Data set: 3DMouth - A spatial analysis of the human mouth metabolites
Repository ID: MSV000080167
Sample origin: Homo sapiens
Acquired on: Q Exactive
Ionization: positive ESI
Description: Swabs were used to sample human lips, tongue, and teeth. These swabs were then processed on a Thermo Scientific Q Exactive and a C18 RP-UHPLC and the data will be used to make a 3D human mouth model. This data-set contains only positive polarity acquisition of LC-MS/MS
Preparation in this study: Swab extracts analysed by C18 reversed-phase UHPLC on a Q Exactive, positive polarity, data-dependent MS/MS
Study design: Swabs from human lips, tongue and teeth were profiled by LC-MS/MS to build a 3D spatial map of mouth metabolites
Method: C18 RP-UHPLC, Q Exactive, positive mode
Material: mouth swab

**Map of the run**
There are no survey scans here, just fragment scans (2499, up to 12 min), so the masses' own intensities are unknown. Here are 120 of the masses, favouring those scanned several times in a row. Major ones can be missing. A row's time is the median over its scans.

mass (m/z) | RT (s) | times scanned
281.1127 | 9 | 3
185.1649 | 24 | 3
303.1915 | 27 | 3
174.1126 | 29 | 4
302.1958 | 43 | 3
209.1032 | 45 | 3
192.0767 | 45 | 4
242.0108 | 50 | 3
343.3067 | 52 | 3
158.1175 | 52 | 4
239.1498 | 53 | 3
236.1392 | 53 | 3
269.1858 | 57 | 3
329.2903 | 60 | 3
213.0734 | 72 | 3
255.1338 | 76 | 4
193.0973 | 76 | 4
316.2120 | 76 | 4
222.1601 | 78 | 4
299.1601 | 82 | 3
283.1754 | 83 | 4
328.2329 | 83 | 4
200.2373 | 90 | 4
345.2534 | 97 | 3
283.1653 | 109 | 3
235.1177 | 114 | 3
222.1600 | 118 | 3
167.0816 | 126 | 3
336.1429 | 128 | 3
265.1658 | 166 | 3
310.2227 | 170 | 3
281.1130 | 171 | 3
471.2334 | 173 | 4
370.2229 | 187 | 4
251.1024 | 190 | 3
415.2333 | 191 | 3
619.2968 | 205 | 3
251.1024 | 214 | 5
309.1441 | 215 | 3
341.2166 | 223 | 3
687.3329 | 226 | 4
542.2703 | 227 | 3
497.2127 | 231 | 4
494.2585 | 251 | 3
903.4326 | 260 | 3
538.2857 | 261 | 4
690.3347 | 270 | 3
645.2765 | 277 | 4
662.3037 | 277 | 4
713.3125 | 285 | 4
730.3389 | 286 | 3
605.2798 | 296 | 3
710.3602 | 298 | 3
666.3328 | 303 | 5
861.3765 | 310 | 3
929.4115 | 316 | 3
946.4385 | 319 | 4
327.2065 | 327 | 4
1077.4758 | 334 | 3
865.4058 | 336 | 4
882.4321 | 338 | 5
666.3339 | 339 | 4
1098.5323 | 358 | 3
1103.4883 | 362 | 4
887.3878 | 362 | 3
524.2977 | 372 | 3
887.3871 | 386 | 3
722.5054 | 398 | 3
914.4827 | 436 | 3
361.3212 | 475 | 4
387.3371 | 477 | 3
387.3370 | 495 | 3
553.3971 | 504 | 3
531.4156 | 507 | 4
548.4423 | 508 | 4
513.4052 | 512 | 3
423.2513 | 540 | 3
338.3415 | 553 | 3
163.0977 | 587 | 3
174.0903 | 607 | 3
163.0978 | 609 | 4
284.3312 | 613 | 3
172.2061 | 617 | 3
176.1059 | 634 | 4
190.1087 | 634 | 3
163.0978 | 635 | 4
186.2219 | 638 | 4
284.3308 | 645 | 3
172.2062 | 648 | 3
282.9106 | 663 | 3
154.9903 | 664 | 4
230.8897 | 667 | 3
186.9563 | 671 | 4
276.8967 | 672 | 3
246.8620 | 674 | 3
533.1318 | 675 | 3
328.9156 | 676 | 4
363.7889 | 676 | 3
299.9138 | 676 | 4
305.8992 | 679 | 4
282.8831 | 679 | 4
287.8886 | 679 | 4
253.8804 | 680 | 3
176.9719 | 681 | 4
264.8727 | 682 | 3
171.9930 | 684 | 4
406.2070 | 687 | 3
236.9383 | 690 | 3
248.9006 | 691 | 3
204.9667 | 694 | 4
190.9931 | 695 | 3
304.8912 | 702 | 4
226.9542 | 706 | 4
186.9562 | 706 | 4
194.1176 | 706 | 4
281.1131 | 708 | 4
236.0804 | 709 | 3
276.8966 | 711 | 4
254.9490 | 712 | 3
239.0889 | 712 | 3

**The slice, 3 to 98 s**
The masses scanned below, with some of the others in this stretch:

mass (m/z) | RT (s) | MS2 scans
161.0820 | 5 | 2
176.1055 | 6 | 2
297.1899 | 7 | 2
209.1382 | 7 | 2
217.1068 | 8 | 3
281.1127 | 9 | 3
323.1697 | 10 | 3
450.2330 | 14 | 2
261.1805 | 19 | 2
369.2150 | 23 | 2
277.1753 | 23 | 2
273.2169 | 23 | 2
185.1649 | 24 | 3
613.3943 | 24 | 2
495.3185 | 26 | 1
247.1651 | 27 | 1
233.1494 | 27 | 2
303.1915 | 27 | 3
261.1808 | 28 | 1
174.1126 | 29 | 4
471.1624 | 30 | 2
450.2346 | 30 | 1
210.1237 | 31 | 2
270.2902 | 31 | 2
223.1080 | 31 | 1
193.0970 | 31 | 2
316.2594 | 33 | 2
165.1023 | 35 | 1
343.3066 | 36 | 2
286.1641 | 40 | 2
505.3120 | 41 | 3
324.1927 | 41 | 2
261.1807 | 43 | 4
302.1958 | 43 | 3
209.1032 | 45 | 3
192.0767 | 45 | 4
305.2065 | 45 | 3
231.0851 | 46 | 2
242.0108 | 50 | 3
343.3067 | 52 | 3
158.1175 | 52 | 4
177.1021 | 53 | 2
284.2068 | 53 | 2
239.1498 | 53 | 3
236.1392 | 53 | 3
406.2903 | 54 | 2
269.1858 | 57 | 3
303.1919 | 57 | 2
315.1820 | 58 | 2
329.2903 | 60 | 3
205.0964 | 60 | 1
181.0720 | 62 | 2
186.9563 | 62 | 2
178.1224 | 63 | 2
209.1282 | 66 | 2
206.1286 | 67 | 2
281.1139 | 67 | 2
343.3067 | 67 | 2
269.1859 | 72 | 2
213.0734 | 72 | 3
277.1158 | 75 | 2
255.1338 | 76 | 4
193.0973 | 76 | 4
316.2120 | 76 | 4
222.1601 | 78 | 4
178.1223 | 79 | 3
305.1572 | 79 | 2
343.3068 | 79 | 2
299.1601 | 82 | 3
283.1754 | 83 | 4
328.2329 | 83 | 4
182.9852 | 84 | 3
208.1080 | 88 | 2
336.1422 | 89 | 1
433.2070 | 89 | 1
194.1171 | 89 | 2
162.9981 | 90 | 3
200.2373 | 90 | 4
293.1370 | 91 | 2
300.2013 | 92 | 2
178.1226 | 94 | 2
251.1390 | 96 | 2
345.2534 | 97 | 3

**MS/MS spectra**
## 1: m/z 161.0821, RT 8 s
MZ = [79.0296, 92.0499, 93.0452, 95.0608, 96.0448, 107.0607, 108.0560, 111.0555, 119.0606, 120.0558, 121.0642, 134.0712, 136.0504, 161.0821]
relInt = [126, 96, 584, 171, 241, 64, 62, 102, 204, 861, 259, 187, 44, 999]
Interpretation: Ion formula C8H9N4+; adduct and structure open. Estimated probability 1.00.
Peak formulas, by exact mass: 79.0296 C4H3N2+ (C4H6N2 lost) | 92.0499 C6H6N+ (C2H3N3 lost) | 93.0452 C5H5N2+ (C3H4N2 lost) | 95.0608 C5H7N2+ (C3H2N2 lost) | 107.0607 C6H7N2+ (C2H2N2 lost) | 108.0560 C5H6N3+ (C3H3N lost) | 119.0606 C7H7N2+ (CH2N2 lost) | 120.0558 C6H6N3+ (C2H3N lost) | 134.0712 C7H8N3+ (HCN lost) | 161.0821 C8H9N4+ (precursor)

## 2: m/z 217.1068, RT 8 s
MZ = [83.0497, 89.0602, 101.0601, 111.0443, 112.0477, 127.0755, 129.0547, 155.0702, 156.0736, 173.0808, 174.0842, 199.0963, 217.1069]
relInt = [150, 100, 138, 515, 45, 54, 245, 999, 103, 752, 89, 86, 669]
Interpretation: Ion formula C10H17O5+; adduct and structure open. Estimated probability 0.99.
Peak formulas, by exact mass: 83.0497 C5H7O+ | 89.0602 C4H9O2+ | 101.0601 C5H9O2+ | 111.0443 C6H7O2+ | 127.0755 C7H11O2+ (C3H6O3 lost) | 129.0547 C6H9O3+ (C4H8O2 lost) | 199.0963 C10H15O4+ (H2O lost) | 217.1069 C10H17O5+ (precursor)

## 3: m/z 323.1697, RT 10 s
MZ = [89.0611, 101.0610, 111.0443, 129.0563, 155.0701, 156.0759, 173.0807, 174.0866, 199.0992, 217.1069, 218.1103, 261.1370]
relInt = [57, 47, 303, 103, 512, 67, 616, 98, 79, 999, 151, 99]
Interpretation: Ion formula C14H27O8+; adduct and structure open. Estimated probability 0.98. Likely class: Fatty Acyls.
Peak formulas, by exact mass: 89.0611 C4H9O2+ | 101.0610 C5H9O2+ | 111.0443 C6H7O2+ | 129.0563 C6H9O3+ | 217.1069 C10H17O5+

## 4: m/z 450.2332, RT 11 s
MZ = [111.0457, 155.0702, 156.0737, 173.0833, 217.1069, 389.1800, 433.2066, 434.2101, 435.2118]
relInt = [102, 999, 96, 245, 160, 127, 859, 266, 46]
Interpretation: Ion formula C20H36NO10+; adduct and structure open. Estimated probability 0.99. Likely class: Carboxylic acids and derivatives.
Peak formulas, by exact mass: 111.0457 C6H7O2+ | 217.1069 C10H17O5+ | 389.1800 C18H29O9+ (C2H7NO lost) | 433.2066 C20H33O10+ (NH3 lost)

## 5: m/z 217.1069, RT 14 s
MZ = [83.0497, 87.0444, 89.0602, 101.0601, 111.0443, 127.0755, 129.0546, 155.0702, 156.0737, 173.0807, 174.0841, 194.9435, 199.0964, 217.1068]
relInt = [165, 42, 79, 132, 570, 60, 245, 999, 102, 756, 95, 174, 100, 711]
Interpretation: Ion formula C10H17O5+; adduct and structure open. May be an in-source fragment. Estimated probability 0.99.
Peak formulas, by exact mass: 83.0497 C5H7O+ | 87.0444 C4H7O2+ | 89.0602 C4H9O2+ | 101.0601 C5H9O2+ | 111.0443 C6H7O2+ | 127.0755 C7H11O2+ (C3H6O3 lost) | 129.0546 C6H9O3+ (C4H8O2 lost) | 199.0964 C10H15O4+ (H2O lost) | 217.1068 C10H17O5+ (precursor)

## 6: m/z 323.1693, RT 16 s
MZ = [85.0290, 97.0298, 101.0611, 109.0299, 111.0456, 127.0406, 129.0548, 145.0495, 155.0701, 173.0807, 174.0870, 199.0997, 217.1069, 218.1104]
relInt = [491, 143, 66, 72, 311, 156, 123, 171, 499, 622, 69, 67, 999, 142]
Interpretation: Ion formula C14H27O8+; adduct and structure open. Estimated probability 0.99. Likely class: Fatty Acyls.
Peak formulas, by exact mass: 85.0290 C4H5O2+ | 97.0298 C5H5O2+ | 101.0611 C5H9O2+ | 109.0299 C6H5O2+ | 111.0456 C6H7O2+ | 127.0406 C6H7O3+ | 129.0548 C6H9O3+ | 145.0495 C6H9O4+ | 217.1069 C10H17O5+

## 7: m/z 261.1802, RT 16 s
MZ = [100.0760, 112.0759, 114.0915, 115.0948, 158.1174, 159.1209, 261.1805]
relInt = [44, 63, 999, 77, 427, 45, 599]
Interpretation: Ion C12H25N2O4+, likely [M+H]+ of C12H24N2O4; structure open. Estimated probability 0.97.
Possible structures for C12H24N2O4 [M+H]+ (probability): [O-][N+]1(CCOCCN2CCOCC2)CCOCC1 (in silico) (12%) | none of these (88%)
Peak formulas, by exact mass: 100.0760 C5H10NO+ | 112.0759 C6H10NO+ | 114.0915 C6H12NO+ | 158.1174 C8H16NO2+ | 261.1805 C12H25N2O4+ (precursor)

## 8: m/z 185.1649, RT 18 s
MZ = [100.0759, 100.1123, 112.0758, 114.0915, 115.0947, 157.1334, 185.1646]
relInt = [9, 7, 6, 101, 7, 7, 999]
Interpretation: Tentative composition C10H21N2O+. Estimated probability 0.81.
Peak formulas, by exact mass: 100.0759 C5H10NO+ (C5H11N lost) | 100.1123 C6H14N+ (C4H7NO lost) | 112.0758 C6H10NO+ (C4H11N lost) | 114.0915 C6H12NO+ (C4H9N lost) | 157.1334 C8H17N2O+ (C2H4 lost) | 185.1646 C10H21N2O+ (precursor)

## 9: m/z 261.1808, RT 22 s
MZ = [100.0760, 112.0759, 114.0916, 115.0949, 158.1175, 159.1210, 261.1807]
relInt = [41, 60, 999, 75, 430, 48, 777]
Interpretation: Ion C12H25N2O4+, likely [M+H]+ of C12H24N2O4; structure open. Estimated probability 0.97.
Possible structures for C12H24N2O4 [M+H]+ (probability): [O-][N+]1(CCOCCN2CCOCC2)CCOCC1 (in silico) (12%) | none of these (88%)
Peak formulas, by exact mass: 100.0760 C5H10NO+ | 112.0759 C6H10NO+ | 114.0916 C6H12NO+ | 158.1175 C8H16NO2+ | 261.1807 C12H25N2O4+ (precursor)

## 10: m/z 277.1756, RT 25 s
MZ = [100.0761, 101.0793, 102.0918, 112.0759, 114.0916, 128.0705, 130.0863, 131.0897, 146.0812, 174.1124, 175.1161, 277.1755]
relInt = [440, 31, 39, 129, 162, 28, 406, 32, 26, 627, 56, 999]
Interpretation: Ion C12H25N2O5+, likely [M+H]+ of C12H24N2O5; structure open. Estimated probability 0.92. Likely class: Oxazinanes.
Possible structures for C12H24N2O5 [M+H]+ (probability): [O-][N+]1(CCOCC[N+]2([O-])CCOCC2)CCOCC1 (in silico) (15%) | 4-[2-(2-morpholin-4-yloxyethoxy)ethoxy]morpholine, C(CON1CCOCC1)OCCON1CCOCC1 (4%) | none of these (81%)
Peak formulas, by exact mass: 100.0761 C5H10NO+ | 102.0918 C5H12NO+ | 112.0759 C6H10NO+ | 114.0916 C6H12NO+ | 128.0705 C6H10NO2+ | 130.0863 C6H12NO2+ | 146.0812 C6H12NO3+ | 174.1124 C8H16NO3+ | 277.1755 C12H25N2O5+ (precursor)

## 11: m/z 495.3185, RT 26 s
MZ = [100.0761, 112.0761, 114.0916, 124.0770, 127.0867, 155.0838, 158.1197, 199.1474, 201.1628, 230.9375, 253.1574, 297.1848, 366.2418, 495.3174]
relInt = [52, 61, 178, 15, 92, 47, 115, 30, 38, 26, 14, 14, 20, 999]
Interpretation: By mass alone: 124.0770 C7H10NO+.

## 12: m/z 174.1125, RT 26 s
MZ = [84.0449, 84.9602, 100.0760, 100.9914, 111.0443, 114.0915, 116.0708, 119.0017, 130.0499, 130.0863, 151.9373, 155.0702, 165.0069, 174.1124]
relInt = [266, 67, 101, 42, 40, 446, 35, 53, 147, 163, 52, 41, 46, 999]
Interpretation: Ion formula C8H16NO3+; adduct and structure open. Estimated probability 0.98.
Peak formulas, by exact mass: 84.0449 C4H6NO+ (C4H10O2 lost) | 100.0760 C5H10NO+ (C3H6O2 lost) | 111.0443 C6H7O2+ | 114.0915 C6H12NO+ (C2H4O2 lost) | 116.0708 C5H10NO2+ (C3H6O lost) | 130.0499 C5H8NO3+ (C3H8 lost) | 130.0863 C6H12NO2+ (C2H4O lost) | 174.1124 C8H16NO3+ (precursor)

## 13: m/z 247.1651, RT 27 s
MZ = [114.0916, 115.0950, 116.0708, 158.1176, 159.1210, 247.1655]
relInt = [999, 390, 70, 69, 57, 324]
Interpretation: Ion C11H23N2O4+, likely [M+H]+ of C11H22N2O4; structure open. Estimated probability 0.86.
Peak formulas, by exact mass: 114.0916 C6H12NO+ | 116.0708 C5H10NO2+ | 158.1176 C8H16NO2+ (C3H7NO2 lost) | 247.1655 C11H23N2O4+ (precursor)

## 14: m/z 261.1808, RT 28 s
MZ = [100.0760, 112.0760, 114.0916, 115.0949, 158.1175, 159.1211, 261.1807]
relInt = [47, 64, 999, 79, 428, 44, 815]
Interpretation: Ion C12H25N2O4+, likely [M+H]+ of C12H24N2O4; structure open. Estimated probability 0.97.
Possible structures for C12H24N2O4 [M+H]+ (probability): [O-][N+]1(CCOCCN2CCOCC2)CCOCC1 (in silico) (12%) | none of these (88%)
Peak formulas, by exact mass: 100.0760 C5H10NO+ | 112.0760 C6H10NO+ | 114.0916 C6H12NO+ | 158.1175 C8H16NO2+ | 261.1807 C12H25N2O4+ (precursor)

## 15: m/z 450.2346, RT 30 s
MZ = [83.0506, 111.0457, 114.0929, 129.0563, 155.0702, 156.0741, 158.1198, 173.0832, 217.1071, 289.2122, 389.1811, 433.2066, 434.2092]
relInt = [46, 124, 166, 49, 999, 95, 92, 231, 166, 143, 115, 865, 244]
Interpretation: Ion formula C20H36NO10+; adduct and structure open. Estimated probability 0.99. Likely class: Carboxylic acids and derivatives.
Peak formulas, by exact mass: 83.0506 C5H7O+ | 111.0457 C6H7O2+ | 129.0563 C6H9O3+ | 217.1071 C10H17O5+ | 389.1811 C18H29O9+ (C2H7NO lost) | 433.2066 C20H33O10+ (NH3 lost)

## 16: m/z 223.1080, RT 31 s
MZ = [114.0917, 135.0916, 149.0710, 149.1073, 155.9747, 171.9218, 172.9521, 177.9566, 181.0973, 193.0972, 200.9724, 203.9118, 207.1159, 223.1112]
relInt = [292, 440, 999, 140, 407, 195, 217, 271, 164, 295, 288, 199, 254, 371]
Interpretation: Ion C11H15N2O3+, likely [M+H]+ of C11H14N2O3; structure open. Estimated probability 0.81.
Peak formulas, by exact mass: 114.0917 C6H12NO+ | 135.0916 C8H11N2+ (C3H4O3 lost) | 149.0710 C8H9N2O+ (C3H6O2 lost) | 149.1073 C9H13N2+ (C2H2O3 lost) | 181.0973 C9H13N2O2+ (C2H2O lost) | 193.0972 C10H13N2O2+ (CH2O lost)

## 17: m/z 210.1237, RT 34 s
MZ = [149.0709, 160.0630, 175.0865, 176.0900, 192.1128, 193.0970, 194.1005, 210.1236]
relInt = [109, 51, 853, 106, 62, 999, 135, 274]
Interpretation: Ion C10H16N3O2+, likely [M+H]+ of C10H15N3O2; structure open. Estimated probability 0.99.
Peak formulas, by exact mass: 149.0709 C8H9N2O+ (C2H7NO lost) | 175.0865 C10H11N2O+ (H2O + NH3 lost) | 192.1128 C10H14N3O+ (H2O lost) | 193.0970 C10H13N2O2+ (NH3 lost) | 210.1236 C10H16N3O2+ (precursor)

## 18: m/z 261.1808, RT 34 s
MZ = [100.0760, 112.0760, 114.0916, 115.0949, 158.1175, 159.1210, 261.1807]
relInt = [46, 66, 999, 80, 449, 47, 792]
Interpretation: Ion C12H25N2O4+, likely [M+H]+ of C12H24N2O4; structure open. Estimated probability 0.97.
Possible structures for C12H24N2O4 [M+H]+ (probability): [O-][N+]1(CCOCCN2CCOCC2)CCOCC1 (in silico) (12%) | none of these (88%)
Peak formulas, by exact mass: 100.0760 C5H10NO+ | 112.0760 C6H10NO+ | 114.0916 C6H12NO+ | 158.1175 C8H16NO2+ | 261.1807 C12H25N2O4+ (precursor)

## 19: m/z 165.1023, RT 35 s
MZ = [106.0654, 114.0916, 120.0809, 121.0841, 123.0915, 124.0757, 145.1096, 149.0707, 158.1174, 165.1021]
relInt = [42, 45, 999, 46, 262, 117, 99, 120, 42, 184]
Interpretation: Ion C9H13N2O+, likely [M+H]+ of C9H12N2O; structure open. Estimated probability 0.87.
Peak formulas, by exact mass: 106.0654 C7H8N+ (C2H5NO lost) | 120.0809 C8H10N+ (CH3NO lost) | 123.0915 C7H11N2+ (C2H2O lost) | 124.0757 C7H10NO+ (C2H3N lost) | 149.0707 C8H9N2O+ (CH4 lost) | 165.1021 C9H13N2O+ (precursor)

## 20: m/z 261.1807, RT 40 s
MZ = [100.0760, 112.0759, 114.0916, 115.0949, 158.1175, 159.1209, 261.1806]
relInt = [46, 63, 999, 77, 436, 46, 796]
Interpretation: Ion C12H25N2O4+, likely [M+H]+ of C12H24N2O4; structure open. Estimated probability 0.97.
Possible structures for C12H24N2O4 [M+H]+ (probability): [O-][N+]1(CCOCCN2CCOCC2)CCOCC1 (in silico) (12%) | none of these (88%)
Peak formulas, by exact mass: 100.0760 C5H10NO+ | 112.0759 C6H10NO+ | 114.0916 C6H12NO+ | 158.1175 C8H16NO2+ | 261.1806 C12H25N2O4+ (precursor)

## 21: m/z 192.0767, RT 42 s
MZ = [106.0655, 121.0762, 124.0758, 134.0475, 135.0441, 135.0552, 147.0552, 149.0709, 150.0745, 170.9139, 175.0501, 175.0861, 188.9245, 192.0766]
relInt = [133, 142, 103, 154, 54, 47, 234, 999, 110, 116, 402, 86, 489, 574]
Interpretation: Ion C9H10N3O2+, likely [M+H]+ of C9H9N3O2; structure open. Estimated probability 0.91.
Peak formulas, by exact mass: 106.0655 C7H8N+ (C2H2N2O2 lost) | 121.0762 C7H9N2+ (C2HNO2 lost) | 124.0758 C7H10NO+ (C2N2O lost) | 135.0441 C8H7O2+ (CH3N3 lost) | 135.0552 C7H7N2O+ (C2H3NO lost) | 147.0552 C8H7N2O+ (CH3NO lost) | 149.0709 C8H9N2O+ (HNCO lost) | 175.0501 C9H7N2O2+ (NH3 lost) | 192.0766 C9H10N3O2+ (precursor)

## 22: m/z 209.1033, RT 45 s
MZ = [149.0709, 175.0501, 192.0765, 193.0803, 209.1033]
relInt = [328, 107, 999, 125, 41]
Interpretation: Comes out with scan 21, and the two masses fit one molecule, C9H9N3O2, as [M+H]+ there and [M+NH4]+ here. So this ion is probably C9H13N4O2+.
Peak formulas, by exact mass: 149.0709 C8H9N2O+ (CH4N2O lost) | 192.0765 C9H10N3O2+ (NH3 lost) | 209.1033 C9H13N4O2+ (precursor)

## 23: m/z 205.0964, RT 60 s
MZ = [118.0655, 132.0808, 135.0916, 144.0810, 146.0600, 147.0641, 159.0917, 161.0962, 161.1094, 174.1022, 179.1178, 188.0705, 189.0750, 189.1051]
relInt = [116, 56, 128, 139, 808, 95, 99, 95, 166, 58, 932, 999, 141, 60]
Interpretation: Ion C11H13N2O2+, likely [M+H]+ of C11H12N2O2; structure open. Estimated probability 0.91.
Possible structures for C11H12N2O2 [M+H]+ (probability): Tryptophan, NC(Cc1c[nH]c2ccccc12)C(=O)O (25%) | 2-(1H-indol-3-ylmethylamino)acetic acid, O=C(O)CNCc1c[nH]c2ccccc12 (7%) | none of these (68%)
Peak formulas, by exact mass: 118.0655 C8H8N+ (C3H5NO2 lost) | 132.0808 C9H10N+ (C2H3NO2 lost) | 135.0916 C8H11N2+ (C3H2O2 lost) | 144.0810 C10H10N+ (CH3NO2 lost) | 146.0600 C9H8NO+ (C2H5NO lost) | 159.0917 C10H11N2+ (CH2O2 lost) | 188.0705 C11H10NO2+ (NH3 lost)

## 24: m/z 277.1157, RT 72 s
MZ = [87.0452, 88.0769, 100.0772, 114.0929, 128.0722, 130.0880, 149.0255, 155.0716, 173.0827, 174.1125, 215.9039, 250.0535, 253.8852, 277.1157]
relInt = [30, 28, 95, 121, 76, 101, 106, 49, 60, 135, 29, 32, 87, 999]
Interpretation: Ion formula C12H18N2NaO4+; adduct and structure open. Estimated probability 0.98. Likely class: Benzene and substituted derivatives. Another ion of the same compound would help confirm this.
Peak formulas, by exact mass: 87.0452 C4H7O2+ | 88.0769 C4H10NO+ | 100.0772 C5H10NO+ | 114.0929 C6H12NO+ | 128.0722 C6H10NO2+ | 130.0880 C6H12NO2+ | 174.1125 C8H16NO3+ | 277.1157 C12H18N2NaO4+ (precursor)

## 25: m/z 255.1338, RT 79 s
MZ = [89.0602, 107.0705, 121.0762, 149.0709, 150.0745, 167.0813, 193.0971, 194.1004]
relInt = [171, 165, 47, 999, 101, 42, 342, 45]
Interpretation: Tentatively Cc1ccc(NC(=O)OCCOCCO)cc1N or a related isomer (C12H18N2O4, [M+H]+). Estimated probability 0.51. Likely class: Benzene and substituted derivatives.
Possible structures for C12H18N2O4 [M+H]+ (probability): Cc1ccc(NC(=O)OCCOCCO)cc1N (39%) | Cc1ccc(N)cc1NC(=O)OCCOCCO (21%) | Cc1c(N)cccc1NC(=O)OCCOCCO (15%) | none of these (25%)
Peak formulas, by exact mass: 89.0602 C4H9O2+ | 107.0705 C4H11O3+ | 121.0762 C7H9N2+ | 149.0709 C8H9N2O+ | 167.0813 C8H11N2O2+ (C4H8O2 lost) | 193.0971 C10H13N2O2+ (C2H6O2 lost)

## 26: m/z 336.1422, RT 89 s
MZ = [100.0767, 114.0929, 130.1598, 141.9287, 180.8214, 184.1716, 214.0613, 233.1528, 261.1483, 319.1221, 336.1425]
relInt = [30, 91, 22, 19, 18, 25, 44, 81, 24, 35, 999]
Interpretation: Ion C16H19N5NaO2+, likely [M+Na]+ of C16H19N5O2; structure open. A better scan would help confirm this. Estimated probability 0.78.
Peak formulas, by exact mass: 100.0767 C5H10NO+ | 114.0929 C6H12NO+ | 214.0613 C11H8N3O2+ | 336.1425 C16H19N5NaO2+ (precursor)

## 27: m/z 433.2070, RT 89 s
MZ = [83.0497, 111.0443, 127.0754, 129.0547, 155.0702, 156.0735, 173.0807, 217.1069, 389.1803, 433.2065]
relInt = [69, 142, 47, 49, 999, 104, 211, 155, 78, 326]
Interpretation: [M+H]+ of C20H32O10; best candidate, uncertain: 1,4,7,14,17,20-hexaoxacyclohexacosane-8,13,21,26-tetrone, O=C1CCCCC(=O)OCCOCCOC(=O)CCCCC(=O)OCCOCCO1. Estimated probability 0.67. Likely class: Carboxylic acids and derivatives.
Possible structures for C20H32O10 [M+H]+ (probability): 1,4,7,14,17,20-hexaoxacyclohexacosane-8,13,21,26-tetrone, O=C1CCCCC(=O)OCCOCCOC(=O)CCCCC(=O)OCCOCCO1 (67%) | none of these (33%)
Peak formulas, by exact mass: 83.0497 C5H7O+ | 111.0443 C6H7O2+ | 127.0754 C7H11O2+ | 129.0547 C6H9O3+ | 217.1069 C10H17O5+ | 389.1803 C18H29O9+ (C2H4O lost) | 433.2065 C20H33O10+ (precursor)

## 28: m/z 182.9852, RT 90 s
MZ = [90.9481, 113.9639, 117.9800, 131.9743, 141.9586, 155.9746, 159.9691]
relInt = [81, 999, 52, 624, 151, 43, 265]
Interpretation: Reads as inorganic or metal-containing ion. Estimated probability 0.80.

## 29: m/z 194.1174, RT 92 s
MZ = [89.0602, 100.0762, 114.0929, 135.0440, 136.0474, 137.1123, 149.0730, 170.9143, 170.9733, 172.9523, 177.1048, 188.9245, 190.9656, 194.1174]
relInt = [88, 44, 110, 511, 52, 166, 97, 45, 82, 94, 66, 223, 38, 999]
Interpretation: Ion formula C11H16NO2+; adduct and structure open.

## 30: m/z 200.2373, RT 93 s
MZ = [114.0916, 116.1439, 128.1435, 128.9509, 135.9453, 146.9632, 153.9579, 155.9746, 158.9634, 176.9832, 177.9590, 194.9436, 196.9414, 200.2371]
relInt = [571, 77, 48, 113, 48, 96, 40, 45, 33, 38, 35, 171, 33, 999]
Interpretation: Tentative composition C13H30N+.

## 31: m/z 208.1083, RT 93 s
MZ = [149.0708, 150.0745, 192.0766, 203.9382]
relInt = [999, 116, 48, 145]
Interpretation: Ion C10H14N3O2+, likely [M+H]+ of C10H13N3O2; structure open. Estimated probability 0.73.
Peak formulas, by exact mass: 149.0708 C8H9N2O+ (C2H5NO lost) | 192.0766 C9H10N3O2+ (CH4 lost)

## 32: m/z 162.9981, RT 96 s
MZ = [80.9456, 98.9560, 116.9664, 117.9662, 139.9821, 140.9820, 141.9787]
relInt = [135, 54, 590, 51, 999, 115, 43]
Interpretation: Reads as inorganic or metal-containing ion. Estimated probability 0.80.

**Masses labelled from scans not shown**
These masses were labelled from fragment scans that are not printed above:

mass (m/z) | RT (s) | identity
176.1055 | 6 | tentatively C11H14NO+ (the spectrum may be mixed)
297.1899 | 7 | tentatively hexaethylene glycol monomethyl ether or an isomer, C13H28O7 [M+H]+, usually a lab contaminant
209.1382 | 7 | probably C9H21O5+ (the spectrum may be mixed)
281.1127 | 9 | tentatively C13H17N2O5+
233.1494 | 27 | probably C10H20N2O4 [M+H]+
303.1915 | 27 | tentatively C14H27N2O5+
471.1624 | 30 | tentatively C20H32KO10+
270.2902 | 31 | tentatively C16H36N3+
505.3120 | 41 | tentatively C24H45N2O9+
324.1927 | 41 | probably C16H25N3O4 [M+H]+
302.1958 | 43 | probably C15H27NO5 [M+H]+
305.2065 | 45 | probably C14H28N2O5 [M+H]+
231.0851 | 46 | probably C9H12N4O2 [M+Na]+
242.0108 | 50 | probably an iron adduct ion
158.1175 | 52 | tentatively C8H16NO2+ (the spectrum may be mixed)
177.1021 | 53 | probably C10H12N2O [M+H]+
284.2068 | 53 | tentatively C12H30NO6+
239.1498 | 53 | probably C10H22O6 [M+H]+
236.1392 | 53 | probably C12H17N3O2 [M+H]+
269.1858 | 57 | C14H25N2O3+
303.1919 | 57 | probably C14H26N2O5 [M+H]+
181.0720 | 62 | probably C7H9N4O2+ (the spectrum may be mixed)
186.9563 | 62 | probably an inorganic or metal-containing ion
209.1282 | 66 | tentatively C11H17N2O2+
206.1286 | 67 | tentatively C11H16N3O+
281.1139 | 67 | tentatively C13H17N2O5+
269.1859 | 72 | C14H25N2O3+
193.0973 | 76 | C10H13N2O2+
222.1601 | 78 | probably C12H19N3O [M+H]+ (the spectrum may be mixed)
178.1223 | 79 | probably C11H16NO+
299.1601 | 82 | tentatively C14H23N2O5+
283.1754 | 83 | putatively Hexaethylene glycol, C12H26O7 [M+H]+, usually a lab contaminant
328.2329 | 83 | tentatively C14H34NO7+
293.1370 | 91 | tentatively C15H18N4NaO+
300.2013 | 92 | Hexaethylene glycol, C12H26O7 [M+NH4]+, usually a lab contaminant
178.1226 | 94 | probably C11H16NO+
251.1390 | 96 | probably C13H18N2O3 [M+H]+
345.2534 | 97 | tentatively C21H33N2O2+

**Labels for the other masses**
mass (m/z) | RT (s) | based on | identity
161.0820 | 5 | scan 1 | C8H9N4+
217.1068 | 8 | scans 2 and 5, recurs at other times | C10H17O5+ (perhaps background, or a peak's tail)
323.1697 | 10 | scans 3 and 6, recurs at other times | C14H27O8+ (perhaps background, or a peak's tail)
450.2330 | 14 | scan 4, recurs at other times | C20H36NO10+ (perhaps background, or a peak's tail)
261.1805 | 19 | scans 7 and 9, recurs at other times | probably C12H24N2O4 [M+H]+ (perhaps background, or a peak's tail)
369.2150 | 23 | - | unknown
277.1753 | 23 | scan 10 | probably C12H24N2O5 [M+H]+
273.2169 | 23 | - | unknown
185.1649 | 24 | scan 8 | tentatively C10H21N2O+
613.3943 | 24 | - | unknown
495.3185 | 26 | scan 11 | unknown
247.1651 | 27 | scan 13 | probably C11H22N2O4 [M+H]+
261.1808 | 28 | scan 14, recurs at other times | probably C12H24N2O4 [M+H]+ (perhaps background, or a peak's tail)
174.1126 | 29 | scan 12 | C8H16NO3+
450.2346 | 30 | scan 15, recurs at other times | C20H36NO10+ (perhaps background, or a peak's tail)
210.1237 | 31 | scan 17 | probably C10H15N3O2 [M+H]+
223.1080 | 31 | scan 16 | probably C11H14N2O3 [M+H]+
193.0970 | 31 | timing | probably [M+H-NH3]+ of the molecule that gives 210.1237 (C10H15N3O2)
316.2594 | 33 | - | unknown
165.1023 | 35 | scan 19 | probably C9H12N2O [M+H]+
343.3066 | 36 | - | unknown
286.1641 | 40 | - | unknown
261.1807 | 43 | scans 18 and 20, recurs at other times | probably C12H24N2O4 [M+H]+ (perhaps background, or a peak's tail)
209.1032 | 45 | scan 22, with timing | probably [M+NH4]+ of the molecule that gives 192.0767 (C9H9N3O2)
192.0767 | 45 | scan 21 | probably C9H9N3O2 [M+H]+
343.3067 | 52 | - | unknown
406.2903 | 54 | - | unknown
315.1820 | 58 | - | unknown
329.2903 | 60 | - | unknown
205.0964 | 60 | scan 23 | probably C11H12N2O2 [M+H]+
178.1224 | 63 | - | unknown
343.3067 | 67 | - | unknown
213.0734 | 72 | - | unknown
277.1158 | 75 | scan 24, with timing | probably [M+Na]+ of the molecule that gives 255.1338 (tentatively Cc1ccc(NC(=O)OCCOCCO)cc1N or an isomer)
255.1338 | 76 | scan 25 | tentatively Cc1ccc(NC(=O)OCCOCCO)cc1N or an isomer, C12H18N2O4 [M+H]+
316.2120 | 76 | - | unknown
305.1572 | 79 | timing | probably [M+Na]+ of the molecule that gives 283.1754 (putatively Hexaethylene glycol), usually a lab contaminant
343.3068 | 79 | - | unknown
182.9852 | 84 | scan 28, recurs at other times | probably an inorganic or metal-containing ion (perhaps background, or a peak's tail)
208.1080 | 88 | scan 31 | probably C10H13N3O2 [M+H]+
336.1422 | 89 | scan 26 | probably C16H19N5O2 [M+Na]+
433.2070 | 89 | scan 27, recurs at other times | tentatively 1,4,7,14,17,20-hexaoxacyclohexacosane-8,13,21,26-tetrone, C20H32O10 [M+H]+, usually a lab contaminant (perhaps background, or a peak's tail)
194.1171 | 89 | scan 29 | probably C11H16NO2+
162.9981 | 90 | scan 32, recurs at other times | probably an inorganic or metal-containing ion (perhaps background, or a peak's tail)
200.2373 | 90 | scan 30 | tentatively C13H30N+

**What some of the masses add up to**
- At 31 s, 2 masses probably come from one molecule, C10H15N3O2: 210.1237 [M+H]+ and 193.0970 [M+H-NH3]+.
- At 45 s, 2 masses probably come from one molecule, C9H9N3O2: 192.0767 [M+H]+ and 209.1032 [M+NH4]+.
- At 76 s, 2 masses probably come from one molecule, tentatively Cc1ccc(NC(=O)OCCOCCO)cc1N or an isomer (C12H18N2O4): 255.1338 [M+H]+ and 277.1158 [M+Na]+.
- At 83 s, 2 masses probably come from one molecule, putatively Hexaethylene glycol (C12H26O7), usually a lab contaminant: 283.1754 [M+H]+ and 305.1572 [M+Na]+.